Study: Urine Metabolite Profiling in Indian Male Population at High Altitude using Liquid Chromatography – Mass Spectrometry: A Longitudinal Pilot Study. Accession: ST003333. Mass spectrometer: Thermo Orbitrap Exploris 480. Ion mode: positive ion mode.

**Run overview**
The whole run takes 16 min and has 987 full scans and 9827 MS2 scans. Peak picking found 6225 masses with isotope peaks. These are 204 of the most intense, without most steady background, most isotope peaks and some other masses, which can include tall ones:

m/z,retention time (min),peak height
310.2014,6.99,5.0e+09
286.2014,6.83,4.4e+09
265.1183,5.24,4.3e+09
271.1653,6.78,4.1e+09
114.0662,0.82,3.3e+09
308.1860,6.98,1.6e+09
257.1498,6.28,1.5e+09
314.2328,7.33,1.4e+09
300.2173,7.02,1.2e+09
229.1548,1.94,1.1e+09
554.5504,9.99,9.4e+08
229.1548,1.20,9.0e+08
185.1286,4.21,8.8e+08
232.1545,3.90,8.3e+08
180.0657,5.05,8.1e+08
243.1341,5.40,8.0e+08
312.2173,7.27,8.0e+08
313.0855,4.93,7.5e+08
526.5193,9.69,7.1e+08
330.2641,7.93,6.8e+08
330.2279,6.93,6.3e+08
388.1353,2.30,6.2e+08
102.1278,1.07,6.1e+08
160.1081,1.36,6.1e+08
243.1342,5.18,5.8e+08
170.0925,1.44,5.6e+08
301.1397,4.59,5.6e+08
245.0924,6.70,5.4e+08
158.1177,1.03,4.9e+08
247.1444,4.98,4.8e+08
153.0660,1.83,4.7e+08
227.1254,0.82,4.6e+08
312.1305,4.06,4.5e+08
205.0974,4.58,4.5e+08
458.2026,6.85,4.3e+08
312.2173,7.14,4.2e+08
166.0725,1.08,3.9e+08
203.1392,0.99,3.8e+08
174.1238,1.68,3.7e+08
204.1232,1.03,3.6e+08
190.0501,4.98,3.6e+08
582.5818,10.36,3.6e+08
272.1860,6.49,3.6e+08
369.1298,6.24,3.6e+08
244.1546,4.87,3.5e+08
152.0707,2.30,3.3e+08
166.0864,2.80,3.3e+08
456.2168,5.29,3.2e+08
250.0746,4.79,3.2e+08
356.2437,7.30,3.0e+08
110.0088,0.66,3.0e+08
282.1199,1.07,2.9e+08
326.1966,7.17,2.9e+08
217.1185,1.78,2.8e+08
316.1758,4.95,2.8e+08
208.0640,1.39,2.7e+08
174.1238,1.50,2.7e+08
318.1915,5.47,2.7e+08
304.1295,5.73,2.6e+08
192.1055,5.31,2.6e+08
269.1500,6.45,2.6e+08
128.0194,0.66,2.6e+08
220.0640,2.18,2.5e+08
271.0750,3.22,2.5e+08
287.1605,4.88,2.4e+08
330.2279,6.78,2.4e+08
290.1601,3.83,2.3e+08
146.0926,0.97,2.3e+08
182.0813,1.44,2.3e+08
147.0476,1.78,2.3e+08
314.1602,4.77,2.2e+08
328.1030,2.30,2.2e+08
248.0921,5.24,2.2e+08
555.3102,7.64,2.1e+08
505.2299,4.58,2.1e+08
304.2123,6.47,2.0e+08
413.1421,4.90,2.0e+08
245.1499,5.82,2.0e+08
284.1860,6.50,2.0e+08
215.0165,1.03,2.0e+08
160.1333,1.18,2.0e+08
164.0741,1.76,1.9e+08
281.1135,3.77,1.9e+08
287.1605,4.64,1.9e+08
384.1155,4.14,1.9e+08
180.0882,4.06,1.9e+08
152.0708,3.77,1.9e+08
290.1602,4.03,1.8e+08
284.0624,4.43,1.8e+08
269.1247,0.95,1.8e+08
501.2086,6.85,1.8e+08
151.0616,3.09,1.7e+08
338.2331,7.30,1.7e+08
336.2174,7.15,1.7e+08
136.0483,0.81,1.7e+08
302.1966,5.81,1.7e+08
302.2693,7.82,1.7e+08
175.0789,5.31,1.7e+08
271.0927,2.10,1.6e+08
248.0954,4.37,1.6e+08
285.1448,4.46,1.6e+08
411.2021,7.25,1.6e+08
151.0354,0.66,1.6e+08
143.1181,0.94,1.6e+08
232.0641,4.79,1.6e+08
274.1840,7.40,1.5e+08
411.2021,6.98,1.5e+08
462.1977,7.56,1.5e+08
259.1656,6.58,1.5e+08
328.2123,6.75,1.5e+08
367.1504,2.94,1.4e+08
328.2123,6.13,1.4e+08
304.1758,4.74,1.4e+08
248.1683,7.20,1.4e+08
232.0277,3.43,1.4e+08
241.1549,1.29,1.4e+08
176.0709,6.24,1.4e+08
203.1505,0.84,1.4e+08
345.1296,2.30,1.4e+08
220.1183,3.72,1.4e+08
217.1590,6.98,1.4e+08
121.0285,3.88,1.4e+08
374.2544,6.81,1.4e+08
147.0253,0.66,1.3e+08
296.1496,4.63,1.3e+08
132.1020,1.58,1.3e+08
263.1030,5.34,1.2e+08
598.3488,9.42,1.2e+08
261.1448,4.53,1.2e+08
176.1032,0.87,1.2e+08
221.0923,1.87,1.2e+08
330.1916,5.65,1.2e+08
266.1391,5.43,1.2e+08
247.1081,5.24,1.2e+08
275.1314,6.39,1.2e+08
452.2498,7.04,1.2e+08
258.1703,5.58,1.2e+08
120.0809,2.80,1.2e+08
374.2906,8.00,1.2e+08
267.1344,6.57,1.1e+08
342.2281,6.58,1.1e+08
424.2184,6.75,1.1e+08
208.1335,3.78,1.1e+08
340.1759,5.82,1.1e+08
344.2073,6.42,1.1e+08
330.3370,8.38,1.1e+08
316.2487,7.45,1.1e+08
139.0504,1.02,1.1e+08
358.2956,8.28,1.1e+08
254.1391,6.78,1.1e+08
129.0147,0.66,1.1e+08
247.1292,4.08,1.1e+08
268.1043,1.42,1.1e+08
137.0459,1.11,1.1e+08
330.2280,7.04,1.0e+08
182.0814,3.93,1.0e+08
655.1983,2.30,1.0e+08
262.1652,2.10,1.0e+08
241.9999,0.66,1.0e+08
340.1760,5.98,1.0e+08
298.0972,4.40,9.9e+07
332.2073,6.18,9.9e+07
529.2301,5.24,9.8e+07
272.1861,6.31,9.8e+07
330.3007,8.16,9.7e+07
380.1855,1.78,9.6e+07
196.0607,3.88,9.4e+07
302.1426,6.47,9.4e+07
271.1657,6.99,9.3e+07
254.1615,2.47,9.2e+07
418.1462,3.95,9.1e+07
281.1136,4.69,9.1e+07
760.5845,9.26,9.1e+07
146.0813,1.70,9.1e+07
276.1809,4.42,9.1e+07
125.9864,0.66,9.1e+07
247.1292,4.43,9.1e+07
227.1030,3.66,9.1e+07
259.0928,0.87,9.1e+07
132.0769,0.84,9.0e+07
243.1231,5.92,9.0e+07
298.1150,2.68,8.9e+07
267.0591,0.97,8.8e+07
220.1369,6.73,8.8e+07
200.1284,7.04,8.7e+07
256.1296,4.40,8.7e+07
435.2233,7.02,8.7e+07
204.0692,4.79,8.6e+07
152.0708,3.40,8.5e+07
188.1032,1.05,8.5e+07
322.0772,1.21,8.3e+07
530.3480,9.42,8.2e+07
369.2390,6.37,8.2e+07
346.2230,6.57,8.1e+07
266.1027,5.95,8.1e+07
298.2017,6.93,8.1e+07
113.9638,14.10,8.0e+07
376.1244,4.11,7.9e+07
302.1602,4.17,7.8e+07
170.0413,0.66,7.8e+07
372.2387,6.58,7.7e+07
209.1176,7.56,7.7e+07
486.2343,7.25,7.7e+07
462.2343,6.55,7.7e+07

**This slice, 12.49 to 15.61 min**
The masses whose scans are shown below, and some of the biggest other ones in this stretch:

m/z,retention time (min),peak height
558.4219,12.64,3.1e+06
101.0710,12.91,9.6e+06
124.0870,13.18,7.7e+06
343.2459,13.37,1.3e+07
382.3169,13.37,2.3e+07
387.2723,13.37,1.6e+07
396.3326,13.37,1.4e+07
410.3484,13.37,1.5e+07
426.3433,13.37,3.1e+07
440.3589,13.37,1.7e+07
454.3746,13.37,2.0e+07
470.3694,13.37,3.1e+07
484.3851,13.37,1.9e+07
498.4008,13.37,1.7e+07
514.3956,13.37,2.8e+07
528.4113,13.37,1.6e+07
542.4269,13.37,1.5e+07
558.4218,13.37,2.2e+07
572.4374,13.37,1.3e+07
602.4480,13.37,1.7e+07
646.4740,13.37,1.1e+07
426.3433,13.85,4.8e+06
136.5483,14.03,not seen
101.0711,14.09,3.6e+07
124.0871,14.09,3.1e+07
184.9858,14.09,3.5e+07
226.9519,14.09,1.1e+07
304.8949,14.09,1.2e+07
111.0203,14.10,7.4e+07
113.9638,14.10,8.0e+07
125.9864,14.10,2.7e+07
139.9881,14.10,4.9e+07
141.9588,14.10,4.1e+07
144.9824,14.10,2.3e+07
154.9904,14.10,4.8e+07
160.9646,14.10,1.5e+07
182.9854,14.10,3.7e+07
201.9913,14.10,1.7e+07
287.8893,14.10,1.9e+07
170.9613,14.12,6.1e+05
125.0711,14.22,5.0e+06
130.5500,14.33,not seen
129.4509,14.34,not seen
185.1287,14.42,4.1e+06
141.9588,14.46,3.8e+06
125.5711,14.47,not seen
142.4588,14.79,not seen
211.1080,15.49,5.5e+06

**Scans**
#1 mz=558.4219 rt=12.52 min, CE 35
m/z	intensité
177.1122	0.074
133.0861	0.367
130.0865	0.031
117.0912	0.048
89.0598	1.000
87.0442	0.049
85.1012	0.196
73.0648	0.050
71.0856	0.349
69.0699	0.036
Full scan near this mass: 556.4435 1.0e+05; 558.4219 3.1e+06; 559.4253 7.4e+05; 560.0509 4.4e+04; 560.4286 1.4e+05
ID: [M+NH4]+ of C27H56O10; best candidate, uncertain: CCCCCCCCCOCCOCCOCCOCCOCCOCCOCCOCCOCCO. (p = 0.56).
Assigned peaks: 177.1122: C8H17O4+; 133.0861: C6H13O3+; 117.0912: C6H13O2+; 89.0598: C4H9O2+; 87.0442: C4H7O2+; 85.1012: C6H13+; 73.0648: C4H9O+; 71.0856: C5H11+
Chance of each structure for C27H56O10 [M+NH4]+: 56% CCCCCCCCCOCCOCCOCCOCCOCCOCCOCCOCCOCCO; 44% none of these

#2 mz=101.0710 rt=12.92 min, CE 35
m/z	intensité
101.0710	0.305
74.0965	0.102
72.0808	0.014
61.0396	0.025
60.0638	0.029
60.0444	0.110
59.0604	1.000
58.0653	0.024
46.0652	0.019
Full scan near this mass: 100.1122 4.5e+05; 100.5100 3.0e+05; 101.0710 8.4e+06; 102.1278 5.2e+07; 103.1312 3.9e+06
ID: C4H9N2O+; most likely C4H8N2O as [M+H]+. No structure assigned. (p = 0.78).
Assigned peaks: 101.0710: C4H9N2O+ precursor; 60.0444: C2H6NO+ (loss of C2H3N); 59.0604: C2H7N2+ (loss of C2H2O)
Chance of each structure for C4H8N2O [M+H]+: 19% N-(1-aminoethenyl)acetamide, C=C(N)NC(C)=O; 7% N-(methyliminomethyl)acetamide, CN=CNC(C)=O; 74% none of these

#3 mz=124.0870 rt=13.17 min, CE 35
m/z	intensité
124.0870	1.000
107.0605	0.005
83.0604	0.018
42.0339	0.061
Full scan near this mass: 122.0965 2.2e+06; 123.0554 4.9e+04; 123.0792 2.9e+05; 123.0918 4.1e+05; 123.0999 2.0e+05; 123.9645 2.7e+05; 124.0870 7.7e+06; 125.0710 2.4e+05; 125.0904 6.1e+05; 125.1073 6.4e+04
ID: C6H10N3+; most likely C6H9N3 as [M+H]+. No structure assigned. (p = 0.99).
Assigned peaks: 124.0870: C6H10N3+ precursor; 107.0605: C6H7N2+ (loss of NH3); 83.0604: C4H7N2+ (loss of C2H3N); 42.0339: C2H4N+ (loss of C4H6N2)
Chance of each structure for C6H9N3 [M+H]+: 8% 2,4,6-trimethyl-1,3,5-triazine, Cc1nc(C)nc(C)n1; 8% Cyanomethine, Cc1cc(N)nc(C)n1; 3% 2,5-dimethylpyrimidin-4-amine, Cc1ncc(C)c(N)n1; 81% none of these

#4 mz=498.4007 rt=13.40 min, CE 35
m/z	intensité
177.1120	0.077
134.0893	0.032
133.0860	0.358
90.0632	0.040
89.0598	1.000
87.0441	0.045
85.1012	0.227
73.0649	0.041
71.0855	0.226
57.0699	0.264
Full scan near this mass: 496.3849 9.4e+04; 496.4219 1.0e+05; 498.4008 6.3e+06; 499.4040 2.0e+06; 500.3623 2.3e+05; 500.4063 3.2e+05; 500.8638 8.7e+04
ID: [M+NH4]+ of C25H52O8; a weak lead is CCCCCCCCCCCOCCOCCOCCOCCOCCOCCOCCO or something close to it. (p = 0.69). Likely class: Organooxygen compounds.
Assigned peaks: 177.1120: C8H17O4+; 133.0860: C6H13O3+; 89.0598: C4H9O2+; 87.0441: C4H7O2+; 85.1012: C6H13+; 73.0649: C4H9O+; 71.0855: C5H11+; 57.0699: C4H9+

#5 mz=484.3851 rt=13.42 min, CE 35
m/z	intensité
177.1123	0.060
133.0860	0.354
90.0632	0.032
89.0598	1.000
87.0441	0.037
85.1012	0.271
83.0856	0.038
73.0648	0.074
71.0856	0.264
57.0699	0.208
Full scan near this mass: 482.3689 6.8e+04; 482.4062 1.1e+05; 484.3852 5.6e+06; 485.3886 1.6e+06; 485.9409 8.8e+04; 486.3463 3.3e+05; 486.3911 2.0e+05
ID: [M+NH4]+ of C24H50O8; a weak lead is CCCCCCCCCCOCCOCCOCCOCCOCCOCCOCCO or something close to it. (p = 0.53).
Assigned peaks: 177.1123: C8H17O4+; 133.0860: C6H13O3+; 89.0598: C4H9O2+; 85.1012: C6H13+; 73.0648: C4H9O+; 71.0856: C5H11+; 57.0699: C4H9+
Chance of each structure for C24H50O8 [M+NH4]+: 39% CCCCCCCCCCOCCOCCOCCOCCOCCOCCOCCO; 61% none of these

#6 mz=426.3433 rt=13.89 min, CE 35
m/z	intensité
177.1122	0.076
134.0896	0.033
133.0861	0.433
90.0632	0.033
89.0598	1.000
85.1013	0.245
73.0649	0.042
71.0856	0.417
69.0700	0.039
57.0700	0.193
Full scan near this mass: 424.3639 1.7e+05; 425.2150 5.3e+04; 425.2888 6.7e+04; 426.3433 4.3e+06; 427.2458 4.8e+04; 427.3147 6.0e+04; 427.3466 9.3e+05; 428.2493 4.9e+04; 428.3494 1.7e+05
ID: [M+NH4]+ of C21H44O7; a weak lead is CCCCCCCCCOCCOCCOCCOCCOCCOCCO or something close to it. (p = 0.52). Likely class: Organooxygen compounds.
Assigned peaks: 177.1122: C8H17O4+; 133.0861: C6H13O3+; 89.0598: C4H9O2+; 85.1013: C6H13+; 73.0649: C4H9O+; 71.0856: C5H11+; 57.0700: C4H9+
Chance of each structure for C21H44O7 [M+NH4]+: 37% CCCCCCCCCOCCOCCOCCOCCOCCOCCO; 4% CC(C)CCCCCCOCCOCCOCCOCCOCCOCCO (in silico); 59% none of these

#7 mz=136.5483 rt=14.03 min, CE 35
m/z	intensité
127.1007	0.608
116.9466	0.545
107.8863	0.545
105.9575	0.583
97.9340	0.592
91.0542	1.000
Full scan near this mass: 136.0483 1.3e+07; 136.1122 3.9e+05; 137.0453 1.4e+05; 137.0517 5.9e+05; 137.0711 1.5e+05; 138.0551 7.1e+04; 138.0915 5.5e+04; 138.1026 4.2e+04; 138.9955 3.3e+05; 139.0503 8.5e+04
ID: Likely inorganic or metal-containing ion. (p = 0.65)

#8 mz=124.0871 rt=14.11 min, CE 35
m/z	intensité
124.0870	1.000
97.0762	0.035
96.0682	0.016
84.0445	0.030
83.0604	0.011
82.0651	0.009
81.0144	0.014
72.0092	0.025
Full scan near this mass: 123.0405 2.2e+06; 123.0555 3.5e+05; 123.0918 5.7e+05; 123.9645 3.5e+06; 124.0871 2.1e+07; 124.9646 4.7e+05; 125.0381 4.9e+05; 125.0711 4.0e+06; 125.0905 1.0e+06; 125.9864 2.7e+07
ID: The ion is C6H10N3+. (p = 1.00).
Assigned peaks: 124.0870: C6H10N3+ precursor; 97.0762: C5H9N2+ (loss of HCN); 83.0604: C4H7N2+ (loss of C2H3N); 82.0651: C5H8N+ (loss of CH2N2)
Chance of each structure for C6H9N3 [M+H]+: 35% 2-amino-4,6-dimethylpyrimidine, Cc1cc(C)nc(N)n1; 65% none of these

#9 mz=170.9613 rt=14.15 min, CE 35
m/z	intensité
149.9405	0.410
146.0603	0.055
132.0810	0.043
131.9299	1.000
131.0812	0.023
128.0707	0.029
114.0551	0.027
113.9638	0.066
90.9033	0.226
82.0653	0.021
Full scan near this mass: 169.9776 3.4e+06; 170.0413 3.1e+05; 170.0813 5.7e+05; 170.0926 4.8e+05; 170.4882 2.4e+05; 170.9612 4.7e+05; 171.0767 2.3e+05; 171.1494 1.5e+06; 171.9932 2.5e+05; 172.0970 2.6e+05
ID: Likely inorganic or metal-containing ion. (p = 0.80) The spectrum may be mixed.

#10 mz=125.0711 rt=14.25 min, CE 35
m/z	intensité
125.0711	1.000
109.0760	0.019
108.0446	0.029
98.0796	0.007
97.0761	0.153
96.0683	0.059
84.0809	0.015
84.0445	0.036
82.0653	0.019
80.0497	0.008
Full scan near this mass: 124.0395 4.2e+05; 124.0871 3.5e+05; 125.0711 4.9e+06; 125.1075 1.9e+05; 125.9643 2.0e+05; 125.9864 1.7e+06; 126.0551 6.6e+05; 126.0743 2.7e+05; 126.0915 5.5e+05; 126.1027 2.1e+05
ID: C6H9N2O+; most likely C6H8N2O as [M+H]+. No structure assigned. (p = 0.86).
Assigned peaks: 125.0711: C6H9N2O+ precursor; 108.0446: C6H6NO+ (loss of NH3); 97.0761: C5H9N2+ (loss of CO); 84.0445: C4H6NO+ (loss of C2H3N); 82.0653: C5H8N+ (loss of HNCO); 80.0497: C5H6N+ (loss of CH3NO)

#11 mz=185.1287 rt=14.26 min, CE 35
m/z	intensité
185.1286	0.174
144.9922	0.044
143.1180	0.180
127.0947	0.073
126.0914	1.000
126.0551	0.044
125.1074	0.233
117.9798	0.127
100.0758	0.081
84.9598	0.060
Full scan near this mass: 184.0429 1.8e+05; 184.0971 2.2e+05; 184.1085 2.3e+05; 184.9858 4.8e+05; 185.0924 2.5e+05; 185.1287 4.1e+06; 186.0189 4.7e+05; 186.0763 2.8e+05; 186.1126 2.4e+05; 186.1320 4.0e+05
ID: C9H17N2O2+; most likely C9H16N2O2 as [M+H]+. No structure assigned. (p = 0.89).
Assigned peaks: 185.1286: C9H17N2O2+ precursor; 143.1180: C7H15N2O+ (loss of C2H2O); 126.0914: C7H12NO+ (loss of C2H5NO); 126.0551: C6H8NO2+ (loss of C3H9N); 125.1074: C7H13N2+ (loss of C2H4O2); 100.0758: C5H10NO+ (loss of C4H7NO)
Chance of each structure for C9H16N2O2 [M+H]+: 27% N-[3-(2-oxopyrrolidin-1-yl)propyl]acetamide, CC(=O)NCCCN1CCCC1=O; 73% none of these

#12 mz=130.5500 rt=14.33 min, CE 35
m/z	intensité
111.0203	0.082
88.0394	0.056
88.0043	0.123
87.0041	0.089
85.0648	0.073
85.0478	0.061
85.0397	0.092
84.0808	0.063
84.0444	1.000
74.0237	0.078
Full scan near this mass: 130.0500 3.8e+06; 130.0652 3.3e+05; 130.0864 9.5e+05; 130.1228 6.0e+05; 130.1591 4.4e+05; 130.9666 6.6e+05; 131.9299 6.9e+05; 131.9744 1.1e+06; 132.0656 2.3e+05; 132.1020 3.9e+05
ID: No confident match or formula.

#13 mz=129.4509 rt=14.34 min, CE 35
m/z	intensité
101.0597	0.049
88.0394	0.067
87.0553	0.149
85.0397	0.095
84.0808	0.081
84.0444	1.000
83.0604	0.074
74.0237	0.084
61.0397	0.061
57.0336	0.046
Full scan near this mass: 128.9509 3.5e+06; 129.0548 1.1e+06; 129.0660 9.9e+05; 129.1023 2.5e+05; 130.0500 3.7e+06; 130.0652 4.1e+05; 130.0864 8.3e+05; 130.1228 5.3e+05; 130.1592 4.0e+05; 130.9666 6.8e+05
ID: Unknown.

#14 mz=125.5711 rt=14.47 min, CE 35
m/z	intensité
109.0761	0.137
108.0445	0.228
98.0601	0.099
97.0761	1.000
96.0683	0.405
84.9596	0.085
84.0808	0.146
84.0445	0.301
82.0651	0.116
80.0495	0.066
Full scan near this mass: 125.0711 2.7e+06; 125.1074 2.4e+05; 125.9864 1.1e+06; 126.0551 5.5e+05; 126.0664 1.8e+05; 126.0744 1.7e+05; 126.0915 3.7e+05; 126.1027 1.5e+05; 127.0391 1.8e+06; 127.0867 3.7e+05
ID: Not annotated.

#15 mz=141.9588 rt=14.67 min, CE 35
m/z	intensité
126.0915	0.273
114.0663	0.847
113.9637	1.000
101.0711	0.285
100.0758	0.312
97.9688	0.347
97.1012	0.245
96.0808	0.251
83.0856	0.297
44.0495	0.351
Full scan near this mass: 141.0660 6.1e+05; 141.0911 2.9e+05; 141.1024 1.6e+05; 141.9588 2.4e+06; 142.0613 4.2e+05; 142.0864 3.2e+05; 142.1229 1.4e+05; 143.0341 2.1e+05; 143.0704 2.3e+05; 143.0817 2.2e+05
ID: Precursor loses CO to 113.9637, CO2 to 97.9688.

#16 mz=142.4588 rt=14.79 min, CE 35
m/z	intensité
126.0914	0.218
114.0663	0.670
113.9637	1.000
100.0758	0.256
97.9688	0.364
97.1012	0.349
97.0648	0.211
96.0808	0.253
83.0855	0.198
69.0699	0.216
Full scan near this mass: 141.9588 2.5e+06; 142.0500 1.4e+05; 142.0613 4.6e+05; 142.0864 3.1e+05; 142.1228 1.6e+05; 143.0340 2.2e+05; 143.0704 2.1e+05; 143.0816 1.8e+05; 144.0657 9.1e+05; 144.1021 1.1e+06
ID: Unknown.

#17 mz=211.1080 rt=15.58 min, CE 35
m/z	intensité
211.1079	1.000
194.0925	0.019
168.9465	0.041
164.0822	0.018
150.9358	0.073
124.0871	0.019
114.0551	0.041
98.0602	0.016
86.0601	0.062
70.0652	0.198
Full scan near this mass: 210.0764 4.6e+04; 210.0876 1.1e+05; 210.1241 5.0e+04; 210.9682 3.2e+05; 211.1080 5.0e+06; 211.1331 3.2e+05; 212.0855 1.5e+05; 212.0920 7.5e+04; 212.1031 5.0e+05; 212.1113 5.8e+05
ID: C10H15N2O3+; most likely C10H14N2O3 as [M+H]+. No structure assigned. (p = 0.94).
Assigned peaks: 211.1079: C10H15N2O3+ precursor; 114.0551: C5H8NO2+ (loss of C5H7NO); 98.0602: C5H8NO+ (loss of C5H7NO2); 86.0601: C4H8NO+ (loss of C6H7NO2); 70.0652: C4H8N+ (loss of C6H7NO3)
Chance of each structure for C10H14N2O3 [M+H]+: 42% Cyclic-Pro-hyp, O=C1C2CC(O)CN2C(=O)C2CCCN12; 58% none of these

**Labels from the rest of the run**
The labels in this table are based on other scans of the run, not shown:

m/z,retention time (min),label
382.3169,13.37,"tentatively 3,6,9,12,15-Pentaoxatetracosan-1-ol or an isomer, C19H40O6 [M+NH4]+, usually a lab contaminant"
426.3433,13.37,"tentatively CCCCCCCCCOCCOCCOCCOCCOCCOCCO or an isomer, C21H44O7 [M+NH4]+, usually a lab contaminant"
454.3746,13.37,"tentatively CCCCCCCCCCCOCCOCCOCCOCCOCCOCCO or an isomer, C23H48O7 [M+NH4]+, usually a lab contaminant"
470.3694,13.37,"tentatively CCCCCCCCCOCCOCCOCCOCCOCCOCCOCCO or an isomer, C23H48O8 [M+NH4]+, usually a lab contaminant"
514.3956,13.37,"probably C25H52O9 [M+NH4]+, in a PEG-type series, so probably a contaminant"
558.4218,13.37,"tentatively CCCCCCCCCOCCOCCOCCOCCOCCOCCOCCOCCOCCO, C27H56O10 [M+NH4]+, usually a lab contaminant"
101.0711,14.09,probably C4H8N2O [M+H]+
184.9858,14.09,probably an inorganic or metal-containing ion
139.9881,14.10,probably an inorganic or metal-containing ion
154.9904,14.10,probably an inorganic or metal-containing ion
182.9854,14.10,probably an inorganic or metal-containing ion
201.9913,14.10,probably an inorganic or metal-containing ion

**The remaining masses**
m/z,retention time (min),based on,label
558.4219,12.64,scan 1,"tentatively CCCCCCCCCOCCOCCOCCOCCOCCOCCOCCOCCOCCO, C27H56O10 [M+NH4]+, usually a lab contaminant"
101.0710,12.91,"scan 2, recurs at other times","probably C4H8N2O [M+H]+ (perhaps background, or a peak's tail)"
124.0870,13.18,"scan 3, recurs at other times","probably C6H9N3 [M+H]+ (perhaps background, or a peak's tail)"
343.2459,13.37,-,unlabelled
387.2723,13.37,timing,"probably [M+Na]+ of the molecule that gives 382.3169 (tentatively 3,6,9,12,15-Pentaoxatetracosan-1-ol or an isomer), usually a lab contaminant"
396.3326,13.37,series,"likely a PEG-type polymer or detergent, in a series with steps of C2H4O"
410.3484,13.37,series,"likely a PEG-type polymer or detergent, in a series with steps of C2H4O"
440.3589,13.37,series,"likely a PEG-type polymer or detergent, in a series with steps of C2H4O"
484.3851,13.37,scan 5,"tentatively CCCCCCCCCCOCCOCCOCCOCCOCCOCCOCCO or an isomer, C24H50O8 [M+NH4]+, usually a lab contaminant"
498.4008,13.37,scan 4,"tentatively CCCCCCCCCCCOCCOCCOCCOCCOCCOCCOCCO or an isomer, C25H52O8 [M+NH4]+, usually a lab contaminant"
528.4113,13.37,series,"likely a PEG-type polymer or detergent, in a series with steps of C2H4O"
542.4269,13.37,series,"likely a PEG-type polymer or detergent, in a series with steps of C2H4O"
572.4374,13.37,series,"likely a PEG-type polymer or detergent, in a series with steps of C2H4O"
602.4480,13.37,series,"likely a PEG-type polymer or detergent, in a series with steps of C2H4O"
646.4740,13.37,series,"likely a PEG-type polymer or detergent, in a series with steps of C2H4O"
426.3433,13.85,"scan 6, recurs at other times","tentatively CCCCCCCCCOCCOCCOCCOCCOCCOCCO or an isomer, C21H44O7 [M+NH4]+, usually a lab contaminant (perhaps background, or a peak's tail)"
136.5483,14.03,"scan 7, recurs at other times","probably an inorganic or metal-containing ion (not in the survey scan, so doubtful) (perhaps background, or a peak's tail)"
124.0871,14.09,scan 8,C6H10N3+
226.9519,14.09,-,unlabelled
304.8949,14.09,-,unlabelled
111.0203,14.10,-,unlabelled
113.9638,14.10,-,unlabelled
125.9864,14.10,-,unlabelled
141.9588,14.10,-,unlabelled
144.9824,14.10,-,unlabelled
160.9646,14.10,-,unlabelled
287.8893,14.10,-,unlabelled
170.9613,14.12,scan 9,probably an inorganic or metal-containing ion
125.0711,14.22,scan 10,probably C6H8N2O [M+H]+
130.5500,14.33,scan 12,unlabelled
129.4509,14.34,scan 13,unlabelled
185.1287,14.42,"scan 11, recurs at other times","probably C9H16N2O2 [M+H]+ (perhaps background, or a peak's tail)"
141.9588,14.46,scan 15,unlabelled
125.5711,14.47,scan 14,unlabelled
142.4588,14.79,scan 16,unlabelled
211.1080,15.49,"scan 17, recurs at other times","probably C10H14N2O3 [M+H]+ (perhaps background, or a peak's tail)"

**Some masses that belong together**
- At 13.37 min, 2 masses probably come from one molecule, tentatively 3,6,9,12,15-Pentaoxatetracosan-1-ol or an isomer (C19H40O6), usually a lab contaminant: 382.3169 [M+NH4]+ and 387.2723 [M+Na]+.